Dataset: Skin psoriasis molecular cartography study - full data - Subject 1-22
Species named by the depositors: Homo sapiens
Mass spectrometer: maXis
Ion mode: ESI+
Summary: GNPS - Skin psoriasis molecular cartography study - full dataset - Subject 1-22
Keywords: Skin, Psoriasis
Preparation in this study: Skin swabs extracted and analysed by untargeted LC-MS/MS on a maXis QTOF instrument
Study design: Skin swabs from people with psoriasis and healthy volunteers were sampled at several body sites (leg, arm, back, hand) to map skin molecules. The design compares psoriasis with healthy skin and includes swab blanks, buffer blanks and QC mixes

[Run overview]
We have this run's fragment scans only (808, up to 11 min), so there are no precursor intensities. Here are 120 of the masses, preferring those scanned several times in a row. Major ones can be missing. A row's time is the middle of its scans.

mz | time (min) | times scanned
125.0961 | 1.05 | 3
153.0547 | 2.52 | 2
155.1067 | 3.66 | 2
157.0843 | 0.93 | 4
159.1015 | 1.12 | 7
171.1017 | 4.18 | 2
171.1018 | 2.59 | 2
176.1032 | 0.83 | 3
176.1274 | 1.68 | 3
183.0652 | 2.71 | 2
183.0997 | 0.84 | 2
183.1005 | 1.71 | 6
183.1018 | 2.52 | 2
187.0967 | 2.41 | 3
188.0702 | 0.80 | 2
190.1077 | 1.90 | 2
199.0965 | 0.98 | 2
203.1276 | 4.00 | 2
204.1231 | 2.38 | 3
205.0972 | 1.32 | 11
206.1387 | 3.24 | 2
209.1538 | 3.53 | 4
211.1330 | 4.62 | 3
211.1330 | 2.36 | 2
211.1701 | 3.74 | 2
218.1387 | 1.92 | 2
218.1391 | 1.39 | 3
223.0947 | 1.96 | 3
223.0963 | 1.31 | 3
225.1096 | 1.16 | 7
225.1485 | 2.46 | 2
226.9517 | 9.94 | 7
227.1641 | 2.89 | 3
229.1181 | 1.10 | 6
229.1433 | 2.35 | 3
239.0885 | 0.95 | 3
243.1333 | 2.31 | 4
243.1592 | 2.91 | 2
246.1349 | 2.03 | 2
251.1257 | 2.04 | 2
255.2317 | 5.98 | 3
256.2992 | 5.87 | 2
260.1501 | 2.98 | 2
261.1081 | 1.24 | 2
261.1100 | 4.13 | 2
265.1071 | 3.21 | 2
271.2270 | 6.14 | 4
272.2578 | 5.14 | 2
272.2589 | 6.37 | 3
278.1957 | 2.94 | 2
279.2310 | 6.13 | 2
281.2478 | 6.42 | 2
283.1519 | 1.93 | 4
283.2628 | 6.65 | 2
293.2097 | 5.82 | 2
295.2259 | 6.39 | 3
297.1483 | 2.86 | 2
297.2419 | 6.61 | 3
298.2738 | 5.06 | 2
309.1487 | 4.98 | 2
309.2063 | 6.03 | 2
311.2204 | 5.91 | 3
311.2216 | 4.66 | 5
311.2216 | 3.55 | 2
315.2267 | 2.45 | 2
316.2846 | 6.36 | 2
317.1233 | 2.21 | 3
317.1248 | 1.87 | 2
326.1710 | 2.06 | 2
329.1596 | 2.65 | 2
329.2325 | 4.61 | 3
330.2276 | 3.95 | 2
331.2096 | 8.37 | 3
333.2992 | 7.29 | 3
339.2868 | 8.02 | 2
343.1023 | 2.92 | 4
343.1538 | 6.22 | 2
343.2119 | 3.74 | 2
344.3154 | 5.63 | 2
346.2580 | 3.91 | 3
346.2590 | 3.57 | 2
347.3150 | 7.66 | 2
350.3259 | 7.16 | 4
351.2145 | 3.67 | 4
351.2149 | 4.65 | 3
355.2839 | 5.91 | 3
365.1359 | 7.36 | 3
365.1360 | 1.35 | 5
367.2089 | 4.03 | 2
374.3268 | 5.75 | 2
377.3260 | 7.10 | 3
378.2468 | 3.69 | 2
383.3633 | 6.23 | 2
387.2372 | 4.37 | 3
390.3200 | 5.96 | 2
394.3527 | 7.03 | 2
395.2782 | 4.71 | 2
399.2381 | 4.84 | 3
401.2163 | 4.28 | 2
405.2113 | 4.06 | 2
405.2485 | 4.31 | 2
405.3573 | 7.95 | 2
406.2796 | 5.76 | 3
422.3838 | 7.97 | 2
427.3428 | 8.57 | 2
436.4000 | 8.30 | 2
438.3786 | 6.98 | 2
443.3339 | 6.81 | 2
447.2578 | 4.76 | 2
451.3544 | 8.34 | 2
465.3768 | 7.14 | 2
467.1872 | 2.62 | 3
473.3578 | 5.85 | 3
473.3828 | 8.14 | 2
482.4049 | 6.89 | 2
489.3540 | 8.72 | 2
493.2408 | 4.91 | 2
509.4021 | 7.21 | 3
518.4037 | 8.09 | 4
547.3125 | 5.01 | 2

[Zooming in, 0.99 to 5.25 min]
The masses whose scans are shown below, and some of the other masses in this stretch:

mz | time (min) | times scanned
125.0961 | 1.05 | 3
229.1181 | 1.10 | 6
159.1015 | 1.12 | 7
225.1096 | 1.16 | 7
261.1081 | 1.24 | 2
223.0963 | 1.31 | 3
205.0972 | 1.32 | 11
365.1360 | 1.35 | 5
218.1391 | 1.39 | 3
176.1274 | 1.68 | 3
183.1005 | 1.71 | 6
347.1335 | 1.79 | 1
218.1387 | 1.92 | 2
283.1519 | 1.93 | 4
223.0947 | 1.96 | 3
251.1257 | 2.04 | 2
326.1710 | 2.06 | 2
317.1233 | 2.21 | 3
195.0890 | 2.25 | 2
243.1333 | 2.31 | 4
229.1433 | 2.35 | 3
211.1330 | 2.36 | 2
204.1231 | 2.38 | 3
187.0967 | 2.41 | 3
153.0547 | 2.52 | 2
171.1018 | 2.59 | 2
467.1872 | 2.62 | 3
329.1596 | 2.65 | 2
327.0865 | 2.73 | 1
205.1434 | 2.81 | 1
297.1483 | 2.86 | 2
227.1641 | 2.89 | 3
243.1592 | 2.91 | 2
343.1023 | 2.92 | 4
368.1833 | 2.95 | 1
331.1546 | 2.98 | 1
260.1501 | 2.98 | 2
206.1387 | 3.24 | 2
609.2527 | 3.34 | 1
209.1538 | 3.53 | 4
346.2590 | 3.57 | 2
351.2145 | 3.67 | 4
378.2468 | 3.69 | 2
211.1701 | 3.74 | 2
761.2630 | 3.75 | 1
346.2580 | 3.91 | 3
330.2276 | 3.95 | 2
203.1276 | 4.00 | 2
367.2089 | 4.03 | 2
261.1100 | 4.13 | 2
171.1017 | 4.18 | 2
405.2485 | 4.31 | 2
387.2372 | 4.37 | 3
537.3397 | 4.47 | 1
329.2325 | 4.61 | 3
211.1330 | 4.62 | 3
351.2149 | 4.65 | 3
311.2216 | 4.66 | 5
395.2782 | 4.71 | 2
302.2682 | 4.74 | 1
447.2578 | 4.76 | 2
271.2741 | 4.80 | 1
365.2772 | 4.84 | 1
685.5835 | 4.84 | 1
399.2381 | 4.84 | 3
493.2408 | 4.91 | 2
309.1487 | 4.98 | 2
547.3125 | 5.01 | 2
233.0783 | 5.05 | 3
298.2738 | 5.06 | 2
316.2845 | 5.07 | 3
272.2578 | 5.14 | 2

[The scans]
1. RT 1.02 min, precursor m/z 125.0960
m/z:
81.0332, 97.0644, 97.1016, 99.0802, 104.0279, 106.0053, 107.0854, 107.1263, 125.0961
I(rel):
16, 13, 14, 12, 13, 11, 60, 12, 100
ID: The ion is C8H13O+.
Peak formulas, by exact mass:
81.0332: C5H5O+
97.0644: C6H9O+
97.1016: C7H13+
99.0802: C6H11O+
107.0854: C8H11+
125.0961: C8H13O+ precursor

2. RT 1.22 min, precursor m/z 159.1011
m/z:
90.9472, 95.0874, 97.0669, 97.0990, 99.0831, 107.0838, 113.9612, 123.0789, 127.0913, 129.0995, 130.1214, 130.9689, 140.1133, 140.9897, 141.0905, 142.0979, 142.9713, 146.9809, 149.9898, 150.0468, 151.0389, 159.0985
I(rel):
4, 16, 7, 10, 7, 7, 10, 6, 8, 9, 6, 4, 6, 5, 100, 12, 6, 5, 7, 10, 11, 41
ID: C8H15O3+; most likely C8H14O3 as [M+H]+. No structure assigned.
Peak formulas, by exact mass:
141.0905: C8H13O2+

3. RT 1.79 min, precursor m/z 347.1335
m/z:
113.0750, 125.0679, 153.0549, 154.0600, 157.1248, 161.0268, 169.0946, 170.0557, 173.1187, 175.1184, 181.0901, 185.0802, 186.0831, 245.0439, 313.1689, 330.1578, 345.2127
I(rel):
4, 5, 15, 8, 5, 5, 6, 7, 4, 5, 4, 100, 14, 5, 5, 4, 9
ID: C15H23O9+; most likely C15H22O9 as [M+H]+. No structure assigned. Class: Organooxygen compounds.
Peak formulas, by exact mass:
153.0549: C8H9O3+
185.0802: C9H13O4+
245.0439: C13H9O5+

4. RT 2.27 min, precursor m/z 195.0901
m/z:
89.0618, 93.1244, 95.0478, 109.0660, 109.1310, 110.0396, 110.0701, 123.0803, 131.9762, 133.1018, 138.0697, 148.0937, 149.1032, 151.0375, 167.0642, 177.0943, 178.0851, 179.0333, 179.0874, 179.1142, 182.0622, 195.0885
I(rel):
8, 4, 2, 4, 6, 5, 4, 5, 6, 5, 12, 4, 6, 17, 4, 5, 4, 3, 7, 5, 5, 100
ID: Unassigned.

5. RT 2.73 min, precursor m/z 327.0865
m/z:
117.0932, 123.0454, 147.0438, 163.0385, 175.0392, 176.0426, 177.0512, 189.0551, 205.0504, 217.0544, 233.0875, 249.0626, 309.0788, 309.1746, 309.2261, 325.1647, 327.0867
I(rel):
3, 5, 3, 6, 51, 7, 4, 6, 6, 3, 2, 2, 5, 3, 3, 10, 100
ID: The ion is C18H15O6+.
Peak formulas, by exact mass:
147.0438: C9H7O2+
163.0385: C9H7O3+
175.0392: C10H7O3+
189.0551: C11H9O3+
205.0504: C11H9O4+
327.0867: C18H15O6+ precursor

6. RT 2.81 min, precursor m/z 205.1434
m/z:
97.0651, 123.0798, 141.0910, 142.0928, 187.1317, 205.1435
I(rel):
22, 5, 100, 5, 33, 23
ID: C10H21O4+; most likely C10H20O4 as [M+H]+. No structure assigned.
Peak formulas, by exact mass:
97.0651: C6H9O+
123.0798: C8H11O+
141.0910: C8H13O2+
187.1317: C10H19O3+
205.1435: C10H21O4+ precursor

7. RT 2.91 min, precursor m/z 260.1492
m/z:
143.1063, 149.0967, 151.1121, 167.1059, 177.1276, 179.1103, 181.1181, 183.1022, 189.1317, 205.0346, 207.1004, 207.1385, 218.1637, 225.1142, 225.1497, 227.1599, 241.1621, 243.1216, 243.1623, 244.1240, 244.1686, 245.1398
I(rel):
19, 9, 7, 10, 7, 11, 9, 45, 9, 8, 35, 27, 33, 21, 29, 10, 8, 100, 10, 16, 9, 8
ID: The ion is C12H22NO5+.
Peak formulas, by exact mass:
143.1063: C8H15O2+
149.0967: C10H13O+
151.1121: C10H15O+
167.1059: C10H15O2+
183.1022: C10H15O3+
207.1004: C12H15O3+
243.1216: C12H19O5+

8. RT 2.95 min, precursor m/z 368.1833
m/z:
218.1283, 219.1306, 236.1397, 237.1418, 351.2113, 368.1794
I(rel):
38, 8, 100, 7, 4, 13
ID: C17H26N3O6+; most likely C17H25N3O6 as [M+H]+. No structure assigned.
Possible structures for C17H25N3O6 [M+H]+ (probability):
CCCCCC(O)c1cnc2ccn(C3OC(CO)C(O)C3O)c(=O)n12 (in silico) (15%)
other (85%)
Peak formulas, by exact mass:
218.1283: C12H16N3O+
236.1397: C12H18N3O2+
368.1794: C17H26N3O6+ precursor

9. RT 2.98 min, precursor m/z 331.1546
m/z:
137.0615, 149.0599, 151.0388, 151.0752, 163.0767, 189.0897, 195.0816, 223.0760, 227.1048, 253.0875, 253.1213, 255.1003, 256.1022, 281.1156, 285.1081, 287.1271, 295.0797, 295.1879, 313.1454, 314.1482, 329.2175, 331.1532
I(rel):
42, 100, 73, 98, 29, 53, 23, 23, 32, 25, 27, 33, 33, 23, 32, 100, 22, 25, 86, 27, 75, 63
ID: The ion is C19H23O5+.
Peak formulas, by exact mass:
149.0599: C9H9O2+
151.0388: C8H7O3+
151.0752: C9H11O2+
189.0897: C12H13O2+
195.0816: C14H11O+
227.1048: C15H15O2+
253.0875: C16H13O3+
253.1213: C17H17O2+
255.1003: C16H15O3+
281.1156: C18H17O3+
287.1271: C17H19O4+
313.1454: C19H21O4+
331.1532: C19H23O5+ precursor

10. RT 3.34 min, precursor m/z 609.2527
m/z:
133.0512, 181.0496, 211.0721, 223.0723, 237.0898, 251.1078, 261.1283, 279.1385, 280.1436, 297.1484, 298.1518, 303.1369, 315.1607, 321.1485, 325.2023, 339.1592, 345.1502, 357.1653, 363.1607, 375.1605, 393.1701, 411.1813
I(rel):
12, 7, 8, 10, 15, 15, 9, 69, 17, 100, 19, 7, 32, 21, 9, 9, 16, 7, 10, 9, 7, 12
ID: C30H41O13+; most likely C30H40O13 as [M+H]+. No structure assigned.
Peak formulas, by exact mass:
181.0496: C9H9O4+
237.0898: C16H13O2+
251.1078: C17H15O2+
261.1283: C19H17O+
279.1385: C19H19O2+
297.1484: C19H21O3+
303.1369: C21H19O2+
315.1607: C19H23O4+
321.1485: C21H21O3+
325.2023: C18H29O5+
339.1592: C21H23O4+
411.1813: C24H27O6+

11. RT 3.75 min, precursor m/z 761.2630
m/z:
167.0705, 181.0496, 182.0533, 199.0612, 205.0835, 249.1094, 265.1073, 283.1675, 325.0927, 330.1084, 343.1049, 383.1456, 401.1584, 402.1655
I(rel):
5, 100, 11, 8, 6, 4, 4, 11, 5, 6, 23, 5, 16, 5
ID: The ion is C37H45O17+. Class: Lignan glycosides.
Peak formulas, by exact mass:
167.0705: C9H11O3+
181.0496: C9H9O4+
199.0612: C9H11O5+
265.1073: C14H17O5+
283.1675: C19H23O2+
325.0927: C15H17O8+
401.1584: C22H25O7+

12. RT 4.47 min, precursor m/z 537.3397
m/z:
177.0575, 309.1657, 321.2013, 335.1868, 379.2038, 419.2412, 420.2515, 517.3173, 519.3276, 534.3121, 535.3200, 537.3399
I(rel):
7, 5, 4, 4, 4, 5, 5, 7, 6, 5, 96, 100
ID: Best ion formula, uncertain: C28H50NaO8+.

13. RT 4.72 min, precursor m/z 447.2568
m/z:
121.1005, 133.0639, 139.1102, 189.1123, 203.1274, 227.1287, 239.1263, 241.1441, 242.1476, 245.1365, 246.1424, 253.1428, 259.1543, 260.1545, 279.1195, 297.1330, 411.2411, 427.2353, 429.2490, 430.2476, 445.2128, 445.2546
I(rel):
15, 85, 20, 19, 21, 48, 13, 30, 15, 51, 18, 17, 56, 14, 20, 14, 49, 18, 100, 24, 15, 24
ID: Best ion formula, uncertain: C22H39O9+.
Peak formulas, by exact mass:
121.1005: C9H13+
133.0639: C9H9O+
189.1123: C9H17O4+
203.1274: C10H19O4+
227.1287: C12H19O4+
239.1263: C13H19O4+
241.1441: C13H21O4+
245.1365: C12H21O5+
253.1428: C14H21O4+
259.1543: C13H23O5+
429.2490: C22H37O8+

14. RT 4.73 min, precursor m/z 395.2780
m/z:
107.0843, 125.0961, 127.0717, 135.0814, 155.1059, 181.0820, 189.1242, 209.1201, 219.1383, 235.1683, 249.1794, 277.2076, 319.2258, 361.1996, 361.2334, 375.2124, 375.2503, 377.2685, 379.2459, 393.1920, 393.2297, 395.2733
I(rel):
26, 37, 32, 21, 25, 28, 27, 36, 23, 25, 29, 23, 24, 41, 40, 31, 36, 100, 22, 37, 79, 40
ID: Best ion formula, uncertain: C23H39O5+. Some main peaks are unassigned, so the spectrum may be mixed.

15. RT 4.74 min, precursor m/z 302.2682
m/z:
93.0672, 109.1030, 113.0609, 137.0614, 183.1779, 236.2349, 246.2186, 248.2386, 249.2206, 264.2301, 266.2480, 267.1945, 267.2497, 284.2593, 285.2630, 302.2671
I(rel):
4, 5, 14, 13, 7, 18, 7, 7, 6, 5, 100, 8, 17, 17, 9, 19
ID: Best ion formula, uncertain: C17H36NO3+. A better scan would help confirm this.
Peak formulas, by exact mass:
248.2386: C17H30N+
249.2206: C17H29O+
266.2480: C17H32NO+
284.2593: C17H34NO2+
302.2671: C17H36NO3+ precursor

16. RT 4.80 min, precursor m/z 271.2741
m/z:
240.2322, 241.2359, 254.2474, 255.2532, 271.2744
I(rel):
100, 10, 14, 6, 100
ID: C16H35N2O+; most likely C16H34N2O as [M+H]+. No structure assigned.
Possible structures for C16H34N2O [M+H]+ (probability):
N-[3-(methylamino)propyl]dodecanamide, CCCCCCCCCCCC(=O)NCCCNC (12%)
N-(3-aminopropyl)-N-methyldodecanamide, CCCCCCCCCCCC(=O)N(C)CCCN (8%)
other (80%)
Peak formulas, by exact mass:
240.2322: C15H30NO+
254.2474: C16H32NO+
271.2744: C16H35N2O+ precursor

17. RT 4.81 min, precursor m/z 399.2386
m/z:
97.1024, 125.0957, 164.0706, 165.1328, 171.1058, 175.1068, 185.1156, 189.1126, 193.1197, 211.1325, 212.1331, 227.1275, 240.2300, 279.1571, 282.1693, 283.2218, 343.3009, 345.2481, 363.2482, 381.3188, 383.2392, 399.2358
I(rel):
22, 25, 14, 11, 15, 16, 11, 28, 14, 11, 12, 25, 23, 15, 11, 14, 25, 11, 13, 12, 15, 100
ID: Best ion formula, uncertain: C21H35O7+. A better scan would help confirm this.

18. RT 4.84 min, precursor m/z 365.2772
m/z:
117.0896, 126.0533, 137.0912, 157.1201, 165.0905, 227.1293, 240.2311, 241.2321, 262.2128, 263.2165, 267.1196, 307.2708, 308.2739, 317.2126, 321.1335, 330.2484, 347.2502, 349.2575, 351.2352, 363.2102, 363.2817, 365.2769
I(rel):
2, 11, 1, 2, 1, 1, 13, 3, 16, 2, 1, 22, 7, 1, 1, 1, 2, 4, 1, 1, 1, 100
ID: Likely Lauramidopropyl betaine, CCCCCCCCCCCC(=O)NCCC[N+](C)(C)CC(=O)[O-] or a close isomer (C19H38N2O3, [M+Na]+).
Peak formulas, by exact mass:
126.0533: C4H9NNaO2+
137.0912: C4H13N2O3+
165.0905: C10H13O2+
240.2311: C15H30NO+
262.2128: C15H29NNaO+
307.2708: C17H36N2NaO+
365.2769: C19H38N2NaO3+ precursor

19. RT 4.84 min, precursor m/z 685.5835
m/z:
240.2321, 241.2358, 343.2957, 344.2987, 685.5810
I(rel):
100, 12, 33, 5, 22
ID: Elutes with scan 18, and the two masses fit one molecule, C19H38N2O3, as [M+Na]+ there and [2M+H]+ here. That would make the ion C38H77N4O6+.
Peak formulas, by exact mass:
240.2321: C15H30NO+
343.2957: C19H39N2O3+
685.5810: C38H77N4O6+ precursor

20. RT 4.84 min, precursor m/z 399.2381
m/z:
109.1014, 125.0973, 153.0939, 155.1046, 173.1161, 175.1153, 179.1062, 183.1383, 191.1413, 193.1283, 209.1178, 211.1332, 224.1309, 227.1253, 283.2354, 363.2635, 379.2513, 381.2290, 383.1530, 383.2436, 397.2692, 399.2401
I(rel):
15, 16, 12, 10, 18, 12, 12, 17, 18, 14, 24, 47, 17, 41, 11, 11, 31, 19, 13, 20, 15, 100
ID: Best ion formula, uncertain: C21H35O7+.

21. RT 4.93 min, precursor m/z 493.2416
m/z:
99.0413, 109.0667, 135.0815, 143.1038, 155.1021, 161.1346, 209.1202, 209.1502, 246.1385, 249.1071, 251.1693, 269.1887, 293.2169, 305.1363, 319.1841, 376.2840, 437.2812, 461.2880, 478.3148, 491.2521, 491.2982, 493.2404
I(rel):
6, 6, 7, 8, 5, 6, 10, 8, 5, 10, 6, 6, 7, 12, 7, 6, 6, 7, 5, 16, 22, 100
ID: Low-mass fragments fit 135.0815 C9H11O+.

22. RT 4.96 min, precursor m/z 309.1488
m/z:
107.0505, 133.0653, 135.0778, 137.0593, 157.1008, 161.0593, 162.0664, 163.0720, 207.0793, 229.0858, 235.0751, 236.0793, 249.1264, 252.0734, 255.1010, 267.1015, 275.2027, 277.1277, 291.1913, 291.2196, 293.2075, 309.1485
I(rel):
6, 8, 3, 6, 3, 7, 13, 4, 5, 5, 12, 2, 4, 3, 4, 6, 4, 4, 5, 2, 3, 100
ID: C20H21O3+; most likely C20H20O3 as [M+H]+. No structure assigned.
Peak formulas, by exact mass:
133.0653: C9H9O+
137.0593: C8H9O2+
157.1008: C12H13+
161.0593: C10H9O2+
162.0664: C10H10O2+•
207.0793: C15H11O+
229.0858: C14H13O3+
235.0751: C16H11O2+
249.1264: C18H17O+
255.1010: C16H15O3+
267.1015: C17H15O3+
309.1485: C20H21O3+ precursor

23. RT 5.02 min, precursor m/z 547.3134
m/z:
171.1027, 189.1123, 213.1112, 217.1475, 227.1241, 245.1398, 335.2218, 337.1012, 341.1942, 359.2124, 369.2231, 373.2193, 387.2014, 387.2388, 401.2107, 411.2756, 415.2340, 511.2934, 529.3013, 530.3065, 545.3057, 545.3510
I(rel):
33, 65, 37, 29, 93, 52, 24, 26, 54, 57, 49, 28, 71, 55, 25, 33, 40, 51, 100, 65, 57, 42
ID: Mass differences fit H2O to 529.3013, 2 H2O to 511.2934. Candidate ion formulas, none certain: C28H43N4O7+, score 0.11.

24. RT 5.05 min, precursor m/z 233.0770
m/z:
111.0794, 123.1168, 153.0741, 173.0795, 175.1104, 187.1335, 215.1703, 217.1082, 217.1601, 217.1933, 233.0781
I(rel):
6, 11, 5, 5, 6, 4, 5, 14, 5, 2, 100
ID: Best ion formula, uncertain: C11H14NaO4+. A better scan would help confirm this.

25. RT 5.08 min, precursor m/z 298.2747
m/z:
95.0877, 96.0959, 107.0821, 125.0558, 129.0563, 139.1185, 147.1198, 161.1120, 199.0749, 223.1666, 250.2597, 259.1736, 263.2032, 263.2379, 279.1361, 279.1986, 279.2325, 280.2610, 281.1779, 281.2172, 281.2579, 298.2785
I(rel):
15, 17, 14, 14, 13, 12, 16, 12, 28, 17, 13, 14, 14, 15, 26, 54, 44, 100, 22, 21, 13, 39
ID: Best ion formula, uncertain: C18H36NO2+.

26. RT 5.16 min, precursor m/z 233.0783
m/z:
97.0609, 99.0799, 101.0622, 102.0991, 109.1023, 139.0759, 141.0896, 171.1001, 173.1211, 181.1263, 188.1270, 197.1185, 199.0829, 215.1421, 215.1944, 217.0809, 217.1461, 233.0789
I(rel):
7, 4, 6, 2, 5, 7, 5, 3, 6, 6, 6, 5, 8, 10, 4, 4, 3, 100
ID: Best ion formula, uncertain: C11H14NaO4+. A better scan would help confirm this.

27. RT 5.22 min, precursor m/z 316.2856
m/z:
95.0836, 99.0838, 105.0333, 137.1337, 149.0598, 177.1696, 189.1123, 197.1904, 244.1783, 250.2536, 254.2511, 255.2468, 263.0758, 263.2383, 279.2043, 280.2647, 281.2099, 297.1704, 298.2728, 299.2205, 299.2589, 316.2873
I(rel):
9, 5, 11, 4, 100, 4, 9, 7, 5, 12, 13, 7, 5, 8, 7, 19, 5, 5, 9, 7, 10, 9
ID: Best ion formula, uncertain: C18H38NO3+.

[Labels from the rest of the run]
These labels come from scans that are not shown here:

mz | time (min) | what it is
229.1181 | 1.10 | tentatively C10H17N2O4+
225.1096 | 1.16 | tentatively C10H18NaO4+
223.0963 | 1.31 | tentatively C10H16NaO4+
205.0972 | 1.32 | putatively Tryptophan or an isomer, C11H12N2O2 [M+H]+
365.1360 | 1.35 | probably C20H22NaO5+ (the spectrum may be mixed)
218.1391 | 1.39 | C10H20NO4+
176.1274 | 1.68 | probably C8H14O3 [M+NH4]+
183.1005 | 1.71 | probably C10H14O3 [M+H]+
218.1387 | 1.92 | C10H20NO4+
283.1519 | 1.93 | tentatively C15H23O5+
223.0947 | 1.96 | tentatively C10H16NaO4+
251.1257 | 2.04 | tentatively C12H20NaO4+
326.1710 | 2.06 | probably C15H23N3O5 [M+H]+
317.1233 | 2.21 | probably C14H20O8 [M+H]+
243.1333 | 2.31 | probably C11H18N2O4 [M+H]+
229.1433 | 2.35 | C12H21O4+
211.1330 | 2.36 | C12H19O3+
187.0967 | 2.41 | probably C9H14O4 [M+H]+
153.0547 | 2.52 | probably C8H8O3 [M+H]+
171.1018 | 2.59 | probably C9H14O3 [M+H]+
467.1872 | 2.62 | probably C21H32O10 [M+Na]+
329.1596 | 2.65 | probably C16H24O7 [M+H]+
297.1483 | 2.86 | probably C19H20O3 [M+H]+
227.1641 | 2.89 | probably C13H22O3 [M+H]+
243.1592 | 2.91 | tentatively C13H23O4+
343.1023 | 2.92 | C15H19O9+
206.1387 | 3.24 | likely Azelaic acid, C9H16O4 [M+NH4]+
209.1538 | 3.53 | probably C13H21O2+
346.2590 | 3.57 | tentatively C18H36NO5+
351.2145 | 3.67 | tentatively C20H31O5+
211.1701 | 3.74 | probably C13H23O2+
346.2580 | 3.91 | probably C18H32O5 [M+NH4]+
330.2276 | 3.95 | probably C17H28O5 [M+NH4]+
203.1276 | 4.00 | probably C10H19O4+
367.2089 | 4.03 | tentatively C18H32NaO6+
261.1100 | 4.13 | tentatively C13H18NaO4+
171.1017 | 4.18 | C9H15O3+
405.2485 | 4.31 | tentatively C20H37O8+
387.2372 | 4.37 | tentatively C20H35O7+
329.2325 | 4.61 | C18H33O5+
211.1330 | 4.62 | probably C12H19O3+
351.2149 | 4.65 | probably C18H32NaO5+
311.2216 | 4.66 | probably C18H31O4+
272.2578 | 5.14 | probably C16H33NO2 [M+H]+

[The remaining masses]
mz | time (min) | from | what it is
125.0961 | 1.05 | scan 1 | C8H13O+
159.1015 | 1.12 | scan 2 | probably C8H14O3 [M+H]+
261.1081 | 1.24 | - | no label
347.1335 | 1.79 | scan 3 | probably C15H22O9 [M+H]+
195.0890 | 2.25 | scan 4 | no label
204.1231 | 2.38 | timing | probably [M+NH4]+ of the molecule that gives 187.0967 (C9H14O4)
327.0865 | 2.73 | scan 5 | C18H15O6+
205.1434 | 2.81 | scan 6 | probably C10H20O4 [M+H]+
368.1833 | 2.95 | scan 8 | probably C17H25N3O6 [M+H]+
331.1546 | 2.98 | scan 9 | C19H23O5+
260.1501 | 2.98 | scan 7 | C12H22NO5+
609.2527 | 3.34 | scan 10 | probably C30H40O13 [M+H]+
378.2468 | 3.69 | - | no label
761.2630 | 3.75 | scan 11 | C37H45O17+
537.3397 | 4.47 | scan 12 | tentatively C28H50NaO8+
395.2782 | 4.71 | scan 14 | tentatively C23H39O5+ (the spectrum may be mixed)
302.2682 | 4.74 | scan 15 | tentatively C17H36NO3+
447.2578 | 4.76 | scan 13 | tentatively C22H39O9+
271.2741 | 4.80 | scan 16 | probably C16H34N2O [M+H]+
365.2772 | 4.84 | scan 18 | likely Lauramidopropyl betaine or an isomer, C19H38N2O3 [M+Na]+, usually a lab contaminant
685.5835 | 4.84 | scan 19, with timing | probably [2M+H]+ of the molecule that gives 365.2772 (likely Lauramidopropyl betaine or an isomer), usually a lab contaminant
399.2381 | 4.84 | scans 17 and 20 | tentatively C21H35O7+
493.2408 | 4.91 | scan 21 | no label
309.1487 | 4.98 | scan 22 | probably C20H20O3 [M+H]+
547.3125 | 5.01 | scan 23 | no label
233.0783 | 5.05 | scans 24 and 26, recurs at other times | tentatively C11H14NaO4+ (perhaps background, or a peak's tail)
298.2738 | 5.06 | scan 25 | tentatively C18H36NO2+
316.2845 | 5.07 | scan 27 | tentatively C18H38NO3+

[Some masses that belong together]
- At 2.41 min, 2 masses probably come from one molecule, C9H14O4: 187.0967 [M+H]+ and 204.1231 [M+NH4]+.
- At 4.84 min, 2 masses probably come from one molecule, likely Lauramidopropyl betaine or an isomer (C19H38N2O3), usually a lab contaminant: 365.2772 [M+Na]+ and 685.5835 [2M+H]+.